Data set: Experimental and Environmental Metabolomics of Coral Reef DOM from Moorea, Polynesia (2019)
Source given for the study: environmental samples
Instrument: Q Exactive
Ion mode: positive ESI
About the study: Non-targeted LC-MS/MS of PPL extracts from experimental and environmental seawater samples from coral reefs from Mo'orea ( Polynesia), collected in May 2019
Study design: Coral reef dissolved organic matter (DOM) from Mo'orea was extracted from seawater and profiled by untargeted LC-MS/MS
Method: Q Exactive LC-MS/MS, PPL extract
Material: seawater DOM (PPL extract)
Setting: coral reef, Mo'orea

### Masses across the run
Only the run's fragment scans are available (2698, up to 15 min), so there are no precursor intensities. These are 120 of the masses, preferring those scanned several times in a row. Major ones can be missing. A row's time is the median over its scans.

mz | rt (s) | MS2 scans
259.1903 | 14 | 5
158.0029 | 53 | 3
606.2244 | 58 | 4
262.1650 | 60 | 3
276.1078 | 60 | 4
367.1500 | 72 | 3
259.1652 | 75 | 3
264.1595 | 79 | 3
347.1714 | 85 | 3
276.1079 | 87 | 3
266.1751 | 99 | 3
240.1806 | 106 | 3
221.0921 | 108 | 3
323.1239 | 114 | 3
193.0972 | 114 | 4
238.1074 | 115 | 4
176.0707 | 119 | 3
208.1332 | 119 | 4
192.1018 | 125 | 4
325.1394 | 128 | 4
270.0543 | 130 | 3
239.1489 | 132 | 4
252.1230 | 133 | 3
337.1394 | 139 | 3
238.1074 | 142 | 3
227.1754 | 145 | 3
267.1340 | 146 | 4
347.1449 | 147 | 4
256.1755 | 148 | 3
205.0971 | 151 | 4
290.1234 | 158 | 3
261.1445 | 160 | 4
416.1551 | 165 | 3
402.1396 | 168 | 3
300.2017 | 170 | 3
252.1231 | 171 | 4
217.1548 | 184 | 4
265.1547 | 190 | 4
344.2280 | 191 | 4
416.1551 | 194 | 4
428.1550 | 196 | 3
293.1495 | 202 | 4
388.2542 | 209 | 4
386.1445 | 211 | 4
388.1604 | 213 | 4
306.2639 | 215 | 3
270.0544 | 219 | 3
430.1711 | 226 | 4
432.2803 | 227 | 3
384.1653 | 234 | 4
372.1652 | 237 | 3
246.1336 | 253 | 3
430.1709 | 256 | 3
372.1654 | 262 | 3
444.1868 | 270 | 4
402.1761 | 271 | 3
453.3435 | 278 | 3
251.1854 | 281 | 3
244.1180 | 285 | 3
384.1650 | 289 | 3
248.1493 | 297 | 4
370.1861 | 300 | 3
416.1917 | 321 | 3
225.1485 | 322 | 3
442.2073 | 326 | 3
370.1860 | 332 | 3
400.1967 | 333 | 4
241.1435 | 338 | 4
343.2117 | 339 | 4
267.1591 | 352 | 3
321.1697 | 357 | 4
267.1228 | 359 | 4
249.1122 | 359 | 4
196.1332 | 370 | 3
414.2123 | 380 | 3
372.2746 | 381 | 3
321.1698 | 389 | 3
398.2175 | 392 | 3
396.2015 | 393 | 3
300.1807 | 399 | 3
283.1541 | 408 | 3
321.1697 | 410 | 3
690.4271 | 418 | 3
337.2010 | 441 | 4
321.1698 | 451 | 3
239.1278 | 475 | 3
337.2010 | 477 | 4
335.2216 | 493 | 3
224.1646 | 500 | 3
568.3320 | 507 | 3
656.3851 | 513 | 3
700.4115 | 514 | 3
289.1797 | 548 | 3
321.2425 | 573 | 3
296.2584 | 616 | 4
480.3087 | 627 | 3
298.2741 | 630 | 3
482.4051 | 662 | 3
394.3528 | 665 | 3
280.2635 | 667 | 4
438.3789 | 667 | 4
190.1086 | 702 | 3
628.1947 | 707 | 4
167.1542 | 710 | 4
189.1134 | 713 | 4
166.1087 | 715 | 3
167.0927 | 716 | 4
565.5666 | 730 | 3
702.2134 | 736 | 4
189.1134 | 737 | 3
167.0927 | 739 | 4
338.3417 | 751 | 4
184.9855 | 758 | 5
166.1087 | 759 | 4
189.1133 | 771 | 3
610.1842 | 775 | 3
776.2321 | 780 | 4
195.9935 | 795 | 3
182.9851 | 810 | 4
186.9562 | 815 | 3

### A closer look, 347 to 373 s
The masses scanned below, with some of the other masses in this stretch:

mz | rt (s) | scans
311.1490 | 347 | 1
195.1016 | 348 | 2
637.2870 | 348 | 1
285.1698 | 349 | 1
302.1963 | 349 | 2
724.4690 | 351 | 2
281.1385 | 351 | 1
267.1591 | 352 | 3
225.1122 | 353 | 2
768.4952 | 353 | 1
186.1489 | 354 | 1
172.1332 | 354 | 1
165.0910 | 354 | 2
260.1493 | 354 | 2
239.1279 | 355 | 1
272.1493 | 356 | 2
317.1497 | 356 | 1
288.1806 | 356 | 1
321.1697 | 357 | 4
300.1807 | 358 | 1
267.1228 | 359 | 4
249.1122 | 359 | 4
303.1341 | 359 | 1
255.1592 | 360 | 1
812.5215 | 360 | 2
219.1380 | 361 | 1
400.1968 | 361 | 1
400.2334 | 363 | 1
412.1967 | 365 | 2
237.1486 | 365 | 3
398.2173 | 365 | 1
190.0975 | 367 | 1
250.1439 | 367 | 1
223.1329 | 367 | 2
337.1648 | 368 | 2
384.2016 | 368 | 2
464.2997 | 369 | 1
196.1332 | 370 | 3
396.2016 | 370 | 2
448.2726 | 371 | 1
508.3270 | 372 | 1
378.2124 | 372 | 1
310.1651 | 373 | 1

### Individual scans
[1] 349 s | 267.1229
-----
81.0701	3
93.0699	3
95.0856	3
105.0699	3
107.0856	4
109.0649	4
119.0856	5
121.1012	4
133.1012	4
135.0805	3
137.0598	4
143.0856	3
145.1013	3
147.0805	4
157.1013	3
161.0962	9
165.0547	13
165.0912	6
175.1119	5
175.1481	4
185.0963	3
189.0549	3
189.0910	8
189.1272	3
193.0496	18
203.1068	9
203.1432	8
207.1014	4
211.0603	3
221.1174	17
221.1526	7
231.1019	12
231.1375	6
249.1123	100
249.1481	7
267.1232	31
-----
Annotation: Ion C14H19O5+, likely [M+H]+ of C14H18O5; structure open. (p = 0.91)

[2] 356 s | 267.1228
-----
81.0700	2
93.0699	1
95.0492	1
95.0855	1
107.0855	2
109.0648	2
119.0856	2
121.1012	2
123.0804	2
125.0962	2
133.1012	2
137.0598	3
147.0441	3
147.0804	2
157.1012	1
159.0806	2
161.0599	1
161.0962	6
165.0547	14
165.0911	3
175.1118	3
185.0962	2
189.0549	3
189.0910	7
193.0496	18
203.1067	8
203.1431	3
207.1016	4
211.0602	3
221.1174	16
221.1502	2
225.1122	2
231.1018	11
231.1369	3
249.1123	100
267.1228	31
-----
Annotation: Ion C14H19O5+, likely [M+H]+ of C14H18O5; structure open. (p = 0.91)

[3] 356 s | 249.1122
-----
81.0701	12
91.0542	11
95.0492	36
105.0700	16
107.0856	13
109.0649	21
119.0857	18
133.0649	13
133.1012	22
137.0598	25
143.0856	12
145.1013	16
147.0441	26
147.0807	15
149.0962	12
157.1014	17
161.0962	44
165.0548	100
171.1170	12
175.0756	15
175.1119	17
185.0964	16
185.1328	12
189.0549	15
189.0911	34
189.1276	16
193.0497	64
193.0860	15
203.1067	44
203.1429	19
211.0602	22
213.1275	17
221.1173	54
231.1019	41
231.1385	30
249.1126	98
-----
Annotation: Ion formula C14H17O4+; adduct and structure open. (p = 0.99)

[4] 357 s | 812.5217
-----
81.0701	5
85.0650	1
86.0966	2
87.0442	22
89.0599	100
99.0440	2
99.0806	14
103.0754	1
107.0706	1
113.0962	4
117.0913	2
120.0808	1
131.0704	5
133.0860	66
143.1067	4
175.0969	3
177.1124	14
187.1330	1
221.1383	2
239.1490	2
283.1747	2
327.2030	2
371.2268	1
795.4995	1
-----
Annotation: Ion C36H78NO18+, likely [M+NH4]+ of C36H74O18; structure open. (p = 0.91)

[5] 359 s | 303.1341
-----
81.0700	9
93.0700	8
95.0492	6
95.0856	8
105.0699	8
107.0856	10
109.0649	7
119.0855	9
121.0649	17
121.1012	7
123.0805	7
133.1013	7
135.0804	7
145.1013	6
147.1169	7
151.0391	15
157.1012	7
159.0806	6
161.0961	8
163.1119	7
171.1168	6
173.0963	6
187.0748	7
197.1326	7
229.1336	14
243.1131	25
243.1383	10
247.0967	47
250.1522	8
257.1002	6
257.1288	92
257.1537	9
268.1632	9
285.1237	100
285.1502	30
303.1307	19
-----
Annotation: Ion C16H19N2O4+, likely [M+H]+ of C16H18N2O4; structure open. (p = 0.89).
Candidates for C16H18N2O4 [M+H]+, with the chance of each: C=CC1=C(C)C(=CC2=C(C)C(CCC(=O)O)C(=O)N2)NC1=O, p=0.07; C=CC1=C(C)C(=O)NC1=CC1=C(C)C(CCC(=O)O)C(=O)N1, p=0.06; other, p=0.87

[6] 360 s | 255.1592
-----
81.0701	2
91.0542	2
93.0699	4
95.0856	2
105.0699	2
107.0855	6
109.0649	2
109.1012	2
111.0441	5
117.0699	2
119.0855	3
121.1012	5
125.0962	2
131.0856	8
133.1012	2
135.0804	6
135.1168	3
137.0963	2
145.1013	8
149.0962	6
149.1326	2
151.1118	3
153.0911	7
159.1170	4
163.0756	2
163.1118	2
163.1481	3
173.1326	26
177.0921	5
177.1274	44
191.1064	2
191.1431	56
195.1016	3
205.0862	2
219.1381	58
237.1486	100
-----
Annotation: Ion C14H23O4+, likely [M+H]+ of C14H22O4; structure open. (p = 0.96)

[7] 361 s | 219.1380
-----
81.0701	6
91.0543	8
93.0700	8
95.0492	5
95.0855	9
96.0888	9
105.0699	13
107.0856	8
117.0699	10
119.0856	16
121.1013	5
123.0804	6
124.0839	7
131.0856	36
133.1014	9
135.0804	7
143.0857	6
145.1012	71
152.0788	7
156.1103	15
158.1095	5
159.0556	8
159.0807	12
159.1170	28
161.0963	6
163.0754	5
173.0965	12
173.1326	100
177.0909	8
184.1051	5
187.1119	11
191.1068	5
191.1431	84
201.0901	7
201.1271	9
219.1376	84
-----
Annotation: Appears at about the same time as scan 6, and the two masses fit one molecule, C14H22O4, as [M+H]+ there and [M+H-2H2O]+ here. That would make the ion C14H19O2+.

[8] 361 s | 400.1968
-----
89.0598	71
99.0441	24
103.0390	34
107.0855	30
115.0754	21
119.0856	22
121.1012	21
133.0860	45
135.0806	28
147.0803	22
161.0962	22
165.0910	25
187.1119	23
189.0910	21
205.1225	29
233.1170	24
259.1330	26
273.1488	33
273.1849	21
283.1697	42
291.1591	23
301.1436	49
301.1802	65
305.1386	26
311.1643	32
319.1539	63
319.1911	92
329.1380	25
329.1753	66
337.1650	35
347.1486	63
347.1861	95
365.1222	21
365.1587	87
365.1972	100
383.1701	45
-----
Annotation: Losses from the precursor: NH3 to 383.1701. Ion C19H30NO8+, likely [M+NH4]+ of C19H26O8; structure open. (p = 0.94)

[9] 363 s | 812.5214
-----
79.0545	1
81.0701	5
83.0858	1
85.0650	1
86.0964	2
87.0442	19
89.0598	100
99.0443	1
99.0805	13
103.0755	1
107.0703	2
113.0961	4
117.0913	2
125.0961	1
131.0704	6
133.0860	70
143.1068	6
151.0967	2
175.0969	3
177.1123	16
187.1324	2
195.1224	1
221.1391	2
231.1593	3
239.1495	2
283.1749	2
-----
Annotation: Ion C36H78NO18+, likely [M+NH4]+ of C36H74O18; structure open. (p = 0.91) Class: Organooxygen compounds.

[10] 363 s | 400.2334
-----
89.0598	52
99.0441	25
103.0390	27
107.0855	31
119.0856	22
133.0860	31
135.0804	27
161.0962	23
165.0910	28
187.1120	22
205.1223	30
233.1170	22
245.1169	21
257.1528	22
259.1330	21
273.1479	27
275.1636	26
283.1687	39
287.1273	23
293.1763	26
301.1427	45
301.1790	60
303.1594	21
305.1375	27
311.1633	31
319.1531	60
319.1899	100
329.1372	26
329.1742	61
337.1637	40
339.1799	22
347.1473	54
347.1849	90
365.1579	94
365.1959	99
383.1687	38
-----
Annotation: Ion C20H34NO7+, likely [M+NH4]+ of C20H30O7; structure open. (p = 0.90)

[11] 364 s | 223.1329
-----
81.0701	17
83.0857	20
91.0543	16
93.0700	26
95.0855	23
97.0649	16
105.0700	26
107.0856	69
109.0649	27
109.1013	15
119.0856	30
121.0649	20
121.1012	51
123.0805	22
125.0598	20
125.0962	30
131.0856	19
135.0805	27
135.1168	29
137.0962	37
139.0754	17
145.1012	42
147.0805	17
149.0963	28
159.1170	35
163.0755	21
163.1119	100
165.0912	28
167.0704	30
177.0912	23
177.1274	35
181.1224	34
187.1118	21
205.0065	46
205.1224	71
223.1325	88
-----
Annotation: Ion formula C13H19O3+; adduct and structure open. (p = 1.00)

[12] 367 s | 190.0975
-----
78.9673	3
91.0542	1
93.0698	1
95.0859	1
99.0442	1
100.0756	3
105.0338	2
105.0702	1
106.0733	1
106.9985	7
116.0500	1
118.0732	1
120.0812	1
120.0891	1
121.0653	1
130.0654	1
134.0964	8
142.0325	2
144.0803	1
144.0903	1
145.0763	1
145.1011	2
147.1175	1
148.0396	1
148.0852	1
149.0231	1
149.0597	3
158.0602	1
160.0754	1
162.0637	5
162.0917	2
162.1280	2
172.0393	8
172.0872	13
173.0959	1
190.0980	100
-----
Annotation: Losses from the precursor: H2O to 172.0872. Ion C10H12N3O+, likely [M+H]+ of C10H11N3O; structure open.

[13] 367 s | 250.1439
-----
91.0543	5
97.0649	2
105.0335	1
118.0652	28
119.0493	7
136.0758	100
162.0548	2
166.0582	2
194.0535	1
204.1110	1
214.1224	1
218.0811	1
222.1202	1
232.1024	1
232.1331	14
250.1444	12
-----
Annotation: Ion formula C14H20NO3+; adduct and structure open. (p = 0.98)

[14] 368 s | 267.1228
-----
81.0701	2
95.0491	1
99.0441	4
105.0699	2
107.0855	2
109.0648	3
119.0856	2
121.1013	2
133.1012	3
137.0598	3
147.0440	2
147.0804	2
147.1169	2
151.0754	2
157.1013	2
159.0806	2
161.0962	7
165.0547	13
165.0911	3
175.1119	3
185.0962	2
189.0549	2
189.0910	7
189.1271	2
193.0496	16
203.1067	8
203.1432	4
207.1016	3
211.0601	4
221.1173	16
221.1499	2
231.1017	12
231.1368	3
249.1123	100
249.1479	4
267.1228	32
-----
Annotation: Ion C14H19O5+, likely [M+H]+ of C14H18O5; structure open. (p = 0.91)

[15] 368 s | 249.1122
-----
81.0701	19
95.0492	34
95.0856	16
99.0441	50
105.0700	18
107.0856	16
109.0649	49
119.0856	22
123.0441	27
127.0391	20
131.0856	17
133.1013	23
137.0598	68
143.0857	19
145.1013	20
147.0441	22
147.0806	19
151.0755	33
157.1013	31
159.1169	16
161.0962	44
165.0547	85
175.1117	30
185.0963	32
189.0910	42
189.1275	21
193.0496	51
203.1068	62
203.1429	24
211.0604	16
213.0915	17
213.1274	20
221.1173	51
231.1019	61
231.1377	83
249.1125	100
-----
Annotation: Ion formula C14H17O4+; adduct and structure open. (p = 1.00)

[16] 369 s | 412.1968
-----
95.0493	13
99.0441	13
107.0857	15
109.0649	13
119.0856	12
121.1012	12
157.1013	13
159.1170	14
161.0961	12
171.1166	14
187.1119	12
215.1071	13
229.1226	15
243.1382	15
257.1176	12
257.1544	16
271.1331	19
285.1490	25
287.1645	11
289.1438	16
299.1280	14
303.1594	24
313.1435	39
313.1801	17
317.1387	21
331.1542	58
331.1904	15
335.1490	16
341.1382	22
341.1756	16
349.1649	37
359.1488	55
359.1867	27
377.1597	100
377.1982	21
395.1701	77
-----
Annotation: Ion C20H30NO8+, likely [M+NH4]+ of C20H26O8; structure open. (p = 0.96)

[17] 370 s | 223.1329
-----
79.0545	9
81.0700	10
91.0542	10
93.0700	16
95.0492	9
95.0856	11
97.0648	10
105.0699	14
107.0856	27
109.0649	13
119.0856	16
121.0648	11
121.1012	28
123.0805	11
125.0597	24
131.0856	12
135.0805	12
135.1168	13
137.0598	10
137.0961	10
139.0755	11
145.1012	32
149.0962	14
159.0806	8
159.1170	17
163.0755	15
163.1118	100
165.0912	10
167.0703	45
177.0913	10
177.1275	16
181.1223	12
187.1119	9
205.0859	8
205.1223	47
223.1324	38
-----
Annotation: Ion formula C13H19O3+; adduct and structure open. (p = 1.00)

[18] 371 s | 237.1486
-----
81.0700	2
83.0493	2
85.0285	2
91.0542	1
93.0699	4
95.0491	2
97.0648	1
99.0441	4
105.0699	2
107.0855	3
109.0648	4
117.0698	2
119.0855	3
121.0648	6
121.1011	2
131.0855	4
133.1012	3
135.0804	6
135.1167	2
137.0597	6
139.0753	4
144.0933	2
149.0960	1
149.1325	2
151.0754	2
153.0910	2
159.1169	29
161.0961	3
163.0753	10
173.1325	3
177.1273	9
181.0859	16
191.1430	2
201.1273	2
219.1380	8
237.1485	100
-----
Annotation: Ion C14H21O3+, likely [M+H]+ of C14H20O3; structure open. (p = 0.90)

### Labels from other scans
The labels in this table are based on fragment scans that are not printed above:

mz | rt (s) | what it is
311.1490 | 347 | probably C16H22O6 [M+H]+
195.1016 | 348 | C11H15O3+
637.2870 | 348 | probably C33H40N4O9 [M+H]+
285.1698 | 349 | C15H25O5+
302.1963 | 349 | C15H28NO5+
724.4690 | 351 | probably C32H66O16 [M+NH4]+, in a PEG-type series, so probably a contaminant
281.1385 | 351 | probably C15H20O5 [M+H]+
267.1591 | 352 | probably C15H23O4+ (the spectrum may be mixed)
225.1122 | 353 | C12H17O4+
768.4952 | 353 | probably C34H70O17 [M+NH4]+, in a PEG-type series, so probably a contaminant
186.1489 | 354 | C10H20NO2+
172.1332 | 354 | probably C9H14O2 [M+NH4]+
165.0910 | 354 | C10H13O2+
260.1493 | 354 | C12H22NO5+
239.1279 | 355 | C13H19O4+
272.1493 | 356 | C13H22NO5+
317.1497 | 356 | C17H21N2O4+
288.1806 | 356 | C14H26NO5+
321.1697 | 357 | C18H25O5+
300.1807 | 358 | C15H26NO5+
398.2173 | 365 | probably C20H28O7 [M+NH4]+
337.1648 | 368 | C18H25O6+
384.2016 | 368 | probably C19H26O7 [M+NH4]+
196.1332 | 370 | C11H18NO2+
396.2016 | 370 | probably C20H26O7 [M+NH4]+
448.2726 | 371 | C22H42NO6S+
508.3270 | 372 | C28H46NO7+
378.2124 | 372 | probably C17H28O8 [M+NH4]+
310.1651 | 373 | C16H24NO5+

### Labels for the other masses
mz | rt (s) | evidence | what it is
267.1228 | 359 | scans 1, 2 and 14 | probably C14H18O5 [M+H]+
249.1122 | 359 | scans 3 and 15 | C14H17O4+
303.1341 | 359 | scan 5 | probably C16H18N2O4 [M+H]+
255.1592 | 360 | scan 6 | probably C14H22O4 [M+H]+
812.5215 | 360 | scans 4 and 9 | probably C36H74O18 [M+NH4]+, in a PEG-type series, so probably a contaminant
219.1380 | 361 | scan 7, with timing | probably [M+H-2H2O]+ of the molecule that gives 255.1592 (C14H22O4)
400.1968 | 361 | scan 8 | probably C19H26O8 [M+NH4]+
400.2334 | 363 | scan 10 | probably C20H30O7 [M+NH4]+
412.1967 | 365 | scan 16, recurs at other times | probably C20H26O8 [M+NH4]+ (perhaps background, or a peak's tail)
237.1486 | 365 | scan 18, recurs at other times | probably C14H20O3 [M+H]+ (perhaps background, or a peak's tail)
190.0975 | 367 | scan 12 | probably C10H11N3O [M+H]+
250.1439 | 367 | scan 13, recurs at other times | C14H20NO3+ (perhaps background, or a peak's tail)
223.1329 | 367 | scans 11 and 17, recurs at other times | C13H19O3+ (perhaps background, or a peak's tail)
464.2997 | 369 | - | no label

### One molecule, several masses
- At 360 s, 2 masses probably come from one molecule, C14H22O4: 255.1592 [M+H]+ and 219.1380 [M+H-2H2O]+.